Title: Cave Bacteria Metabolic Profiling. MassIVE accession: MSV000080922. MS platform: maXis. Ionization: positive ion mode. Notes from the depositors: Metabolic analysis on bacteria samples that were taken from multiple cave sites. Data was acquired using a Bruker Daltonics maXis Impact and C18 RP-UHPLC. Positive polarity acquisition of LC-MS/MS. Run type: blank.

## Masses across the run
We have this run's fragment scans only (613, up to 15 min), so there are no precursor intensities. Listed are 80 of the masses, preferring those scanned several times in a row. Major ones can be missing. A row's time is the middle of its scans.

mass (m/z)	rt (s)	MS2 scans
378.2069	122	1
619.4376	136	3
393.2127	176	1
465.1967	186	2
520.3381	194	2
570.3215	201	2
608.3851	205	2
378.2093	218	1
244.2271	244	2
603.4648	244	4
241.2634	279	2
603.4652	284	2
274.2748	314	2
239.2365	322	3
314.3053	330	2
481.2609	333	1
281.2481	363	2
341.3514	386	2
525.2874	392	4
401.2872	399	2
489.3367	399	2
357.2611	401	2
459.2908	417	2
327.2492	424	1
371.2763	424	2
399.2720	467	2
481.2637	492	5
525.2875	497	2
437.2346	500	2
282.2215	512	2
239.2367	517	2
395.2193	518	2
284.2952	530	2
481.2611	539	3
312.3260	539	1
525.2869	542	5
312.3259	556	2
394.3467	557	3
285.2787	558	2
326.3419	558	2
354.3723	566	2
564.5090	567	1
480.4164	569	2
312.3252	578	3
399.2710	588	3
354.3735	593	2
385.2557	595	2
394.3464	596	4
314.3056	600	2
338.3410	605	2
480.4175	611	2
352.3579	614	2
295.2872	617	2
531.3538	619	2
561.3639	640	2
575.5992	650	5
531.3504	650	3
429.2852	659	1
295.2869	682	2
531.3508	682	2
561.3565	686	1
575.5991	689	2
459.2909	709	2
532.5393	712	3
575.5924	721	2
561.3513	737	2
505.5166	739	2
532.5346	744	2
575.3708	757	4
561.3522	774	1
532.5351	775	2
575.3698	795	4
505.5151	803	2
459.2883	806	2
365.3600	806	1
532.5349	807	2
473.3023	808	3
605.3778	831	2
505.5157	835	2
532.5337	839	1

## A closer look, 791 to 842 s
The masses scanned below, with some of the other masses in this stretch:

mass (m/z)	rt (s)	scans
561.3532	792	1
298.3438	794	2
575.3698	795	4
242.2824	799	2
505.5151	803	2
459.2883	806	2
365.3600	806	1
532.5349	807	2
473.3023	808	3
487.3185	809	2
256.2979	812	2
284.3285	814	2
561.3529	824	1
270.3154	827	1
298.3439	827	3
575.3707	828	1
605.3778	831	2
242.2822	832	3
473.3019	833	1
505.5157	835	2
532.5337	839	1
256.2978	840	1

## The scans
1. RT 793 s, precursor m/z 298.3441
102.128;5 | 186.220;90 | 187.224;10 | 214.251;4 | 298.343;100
Ion formula C20H44N+; adduct and structure open.
Peaks:
- 102.128 = C6H16N+ (C14H28 lost)
- 186.220 = C12H28N+ (C8H16 lost)
- 214.251 = C14H32N+ (C6H12 lost)

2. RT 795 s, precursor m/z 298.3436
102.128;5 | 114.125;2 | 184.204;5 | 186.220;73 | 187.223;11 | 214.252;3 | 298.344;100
Ion formula C20H44N+; adduct and structure open.
Peaks:
- 102.128 = C6H16N+ (C14H28 lost)
- 184.204 = C12H26N+ (C8H18 lost)
- 186.220 = C12H28N+ (C8H16 lost)
- 214.252 = C14H32N+ (C6H12 lost)
- 298.344 = C20H44N+ (precursor)

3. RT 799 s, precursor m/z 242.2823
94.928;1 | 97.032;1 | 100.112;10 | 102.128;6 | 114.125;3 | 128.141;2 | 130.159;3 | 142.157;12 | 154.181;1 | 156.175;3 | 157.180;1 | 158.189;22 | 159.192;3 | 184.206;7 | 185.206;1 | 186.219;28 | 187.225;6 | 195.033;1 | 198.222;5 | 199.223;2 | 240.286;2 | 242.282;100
Ion formula C16H36N+; adduct and structure open.
Chance of each structure for C16H36N [M]+:
- dibutyl-ethyl-hexylazanium, CCCCCC[N+](CC)(CCCC)CCCC: 0.18
- not listed: 0.82
Peaks:
- 100.112 = C6H14N+ (C10H22 lost)
- 102.128 = C6H16N+ (C10H20 lost)
- 130.159 = C8H20N+ (C8H16 lost)
- 142.157 = C9H20N+ (C7H16 lost)
- 156.175 = C10H22N+ (C6H14 lost)
- 158.189 = C10H24N+ (C6H12 lost)
- 184.206 = C12H26N+ (C4H10 lost)
- 198.222 = C13H28N+ (C3H8 lost)
- 242.282 = C16H36N+ (precursor)

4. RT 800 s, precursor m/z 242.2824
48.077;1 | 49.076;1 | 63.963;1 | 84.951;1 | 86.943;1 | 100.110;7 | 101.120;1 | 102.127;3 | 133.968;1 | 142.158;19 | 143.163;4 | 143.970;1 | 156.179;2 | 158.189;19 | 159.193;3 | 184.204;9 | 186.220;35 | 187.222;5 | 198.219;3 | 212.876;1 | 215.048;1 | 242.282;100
Ion formula C16H36N+; adduct and structure open.
Chance of each structure for C16H36N [M]+:
- dibutyl-ethyl-hexylazanium, CCCCCC[N+](CC)(CCCC)CCCC: 0.18
- not listed: 0.82
Peaks:
- 100.110 = C6H14N+ (C10H22 lost)
- 102.127 = C6H16N+ (C10H20 lost)
- 142.158 = C9H20N+ (C7H16 lost)
- 158.189 = C10H24N+ (C6H12 lost)
- 184.204 = C12H26N+ (C4H10 lost)
- 186.220 = C12H28N+ (C4H8 lost)
- 242.282 = C16H36N+ (precursor)

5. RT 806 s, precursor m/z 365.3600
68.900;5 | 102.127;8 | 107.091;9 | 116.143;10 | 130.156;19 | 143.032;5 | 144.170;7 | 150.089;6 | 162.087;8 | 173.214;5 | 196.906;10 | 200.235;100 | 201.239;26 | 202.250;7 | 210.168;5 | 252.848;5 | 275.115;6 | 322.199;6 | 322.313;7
Low-mass fragments fit 116.143 C7H18N+, 102.127 C6H16N+.

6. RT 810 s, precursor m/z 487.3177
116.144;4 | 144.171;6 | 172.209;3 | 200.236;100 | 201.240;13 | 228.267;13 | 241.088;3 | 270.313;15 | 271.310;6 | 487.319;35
Candidate ion formulas, none certain: C28H43N2O5+ 0.09.

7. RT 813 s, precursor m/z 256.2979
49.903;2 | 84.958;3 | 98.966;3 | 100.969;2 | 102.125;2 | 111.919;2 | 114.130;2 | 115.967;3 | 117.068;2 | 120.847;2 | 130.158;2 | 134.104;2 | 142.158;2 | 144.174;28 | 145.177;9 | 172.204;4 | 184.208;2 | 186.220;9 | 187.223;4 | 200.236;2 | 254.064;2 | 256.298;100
Ion formula C17H38N+; adduct and structure open.
Peaks:
- 114.130 = C7H16N+ (C10H22 lost)
- 130.158 = C8H20N+ (C9H18 lost)
- 142.158 = C9H20N+ (C8H18 lost)
- 144.174 = C9H22N+ (C8H16 lost)
- 172.204 = C11H26N+ (C6H12 lost)
- 184.208 = C12H26N+ (C5H12 lost)
- 186.220 = C12H28N+ (C5H10 lost)
- 256.298 = C17H38N+ (precursor)

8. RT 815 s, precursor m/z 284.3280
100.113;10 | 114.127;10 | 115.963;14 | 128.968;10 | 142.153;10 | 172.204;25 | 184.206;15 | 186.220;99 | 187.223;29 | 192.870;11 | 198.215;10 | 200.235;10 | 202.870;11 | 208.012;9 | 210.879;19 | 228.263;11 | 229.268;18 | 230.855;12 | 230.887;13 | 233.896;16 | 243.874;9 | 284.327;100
Low-mass fragments fit 114.127 C7H16N+.

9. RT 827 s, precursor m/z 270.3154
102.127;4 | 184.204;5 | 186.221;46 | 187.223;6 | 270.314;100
Ion formula C18H40N+; adduct and structure open. Likely class: Organonitrogen compounds.
Peaks:
- 102.127 = C6H16N+ (C12H24 lost)
- 184.204 = C12H26N+ (C6H14 lost)
- 186.221 = C12H28N+ (C6H12 lost)
- 270.314 = C18H40N+ (precursor)

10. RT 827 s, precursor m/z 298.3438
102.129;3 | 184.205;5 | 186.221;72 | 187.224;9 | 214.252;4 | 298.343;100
Candidate ion formulas, none certain: C20H44N+ 0.28.

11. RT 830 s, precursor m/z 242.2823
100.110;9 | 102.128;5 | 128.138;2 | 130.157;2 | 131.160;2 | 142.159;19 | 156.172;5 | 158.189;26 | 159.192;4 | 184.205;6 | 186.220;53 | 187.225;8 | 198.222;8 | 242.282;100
Ion formula C16H36N+; adduct and structure open. Likely class: Organonitrogen compounds.
Chance of each structure for C16H36N [M]+:
- dibutyl-ethyl-hexylazanium, CCCCCC[N+](CC)(CCCC)CCCC: 0.18
- not listed: 0.82
Peaks:
- 102.128 = C6H16N+ (C10H20 lost)
- 142.159 = C9H20N+ (C7H16 lost)
- 158.189 = C10H24N+ (C6H12 lost)
- 184.205 = C12H26N+ (C4H10 lost)
- 186.220 = C12H28N+ (C4H8 lost)
- 198.222 = C13H28N+ (C3H8 lost)
- 242.282 = C16H36N+ (precursor)

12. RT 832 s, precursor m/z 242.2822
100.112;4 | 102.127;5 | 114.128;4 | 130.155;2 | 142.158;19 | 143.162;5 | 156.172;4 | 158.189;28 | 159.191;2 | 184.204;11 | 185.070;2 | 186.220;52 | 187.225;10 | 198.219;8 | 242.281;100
Ion formula C16H36N+; adduct and structure open.
Chance of each structure for C16H36N [M]+:
- dibutyl-ethyl-hexylazanium, CCCCCC[N+](CC)(CCCC)CCCC: 0.18
- not listed: 0.82
Peaks:
- 100.112 = C6H14N+ (C10H22 lost)
- 102.127 = C6H16N+ (C10H20 lost)
- 114.128 = C7H16N+ (C9H20 lost)
- 142.158 = C9H20N+ (C7H16 lost)
- 158.189 = C10H24N+ (C6H12 lost)
- 184.204 = C12H26N+ (C4H10 lost)
- 186.220 = C12H28N+ (C4H8 lost)

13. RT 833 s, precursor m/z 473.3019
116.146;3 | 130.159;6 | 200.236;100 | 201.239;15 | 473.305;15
Low-mass fragments fit 130.159 C8H20N+. Candidate ion formulas, none certain: C27H41N2O5+ 0.15.

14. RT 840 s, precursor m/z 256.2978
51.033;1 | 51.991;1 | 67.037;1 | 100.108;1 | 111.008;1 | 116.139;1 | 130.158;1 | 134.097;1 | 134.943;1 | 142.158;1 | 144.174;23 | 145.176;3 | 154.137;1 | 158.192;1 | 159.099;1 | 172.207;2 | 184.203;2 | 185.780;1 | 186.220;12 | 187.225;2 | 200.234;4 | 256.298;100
Ion formula C17H38N+; adduct and structure open.
Peaks:
- 130.158 = C8H20N+ (C9H18 lost)
- 142.158 = C9H20N+ (C8H18 lost)
- 144.174 = C9H22N+ (C8H16 lost)
- 172.207 = C11H26N+ (C6H12 lost)
- 186.220 = C12H28N+ (C5H10 lost)
- 256.298 = C17H38N+ (precursor)

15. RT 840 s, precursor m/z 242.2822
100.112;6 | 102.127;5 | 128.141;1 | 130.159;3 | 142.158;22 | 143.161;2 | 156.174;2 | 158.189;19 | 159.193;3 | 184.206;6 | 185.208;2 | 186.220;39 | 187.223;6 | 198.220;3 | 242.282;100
Ion formula C16H36N+; adduct and structure open. Likely class: Organonitrogen compounds.
Chance of each structure for C16H36N [M]+:
- dibutyl-ethyl-hexylazanium, CCCCCC[N+](CC)(CCCC)CCCC: 0.18
- not listed: 0.82
Peaks:
- 100.112 = C6H14N+ (C10H22 lost)
- 102.127 = C6H16N+ (C10H20 lost)
- 130.159 = C8H20N+ (C8H16 lost)
- 142.158 = C9H20N+ (C7H16 lost)
- 156.174 = C10H22N+ (C6H14 lost)
- 158.189 = C10H24N+ (C6H12 lost)
- 184.206 = C12H26N+ (C4H10 lost)
- 186.220 = C12H28N+ (C4H8 lost)
- 198.220 = C13H28N+ (C3H8 lost)
- 242.282 = C16H36N+ (precursor)

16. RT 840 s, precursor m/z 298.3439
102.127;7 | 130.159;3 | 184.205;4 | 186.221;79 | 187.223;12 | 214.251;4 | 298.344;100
Ion formula C20H44N+; adduct and structure open.
Peaks:
- 102.127 = C6H16N+ (C14H28 lost)
- 184.205 = C12H26N+ (C8H18 lost)
- 186.221 = C12H28N+ (C8H16 lost)
- 214.251 = C14H32N+ (C6H12 lost)
- 298.344 = C20H44N+ (precursor)

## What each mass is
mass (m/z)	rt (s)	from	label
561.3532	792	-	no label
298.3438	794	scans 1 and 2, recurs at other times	C20H44N+ (perhaps background, or a peak's tail)
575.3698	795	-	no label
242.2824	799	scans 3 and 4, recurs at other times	C16H36N+ (perhaps background, or a peak's tail)
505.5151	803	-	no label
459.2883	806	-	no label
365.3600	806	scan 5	no label
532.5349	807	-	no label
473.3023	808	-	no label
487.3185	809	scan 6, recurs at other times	no label (perhaps background, or a peak's tail)
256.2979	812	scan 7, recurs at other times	C17H38N+ (perhaps background, or a peak's tail)
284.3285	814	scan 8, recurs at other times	no label (perhaps background, or a peak's tail)
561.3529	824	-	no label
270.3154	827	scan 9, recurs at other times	C18H40N+ (perhaps background, or a peak's tail)
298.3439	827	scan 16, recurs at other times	C20H44N+ (perhaps background, or a peak's tail)
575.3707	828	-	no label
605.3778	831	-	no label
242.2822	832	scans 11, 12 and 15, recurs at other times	C16H36N+ (perhaps background, or a peak's tail)
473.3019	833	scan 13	no label
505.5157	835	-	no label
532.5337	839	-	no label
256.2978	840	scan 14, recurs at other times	C17H38N+ (perhaps background, or a peak's tail)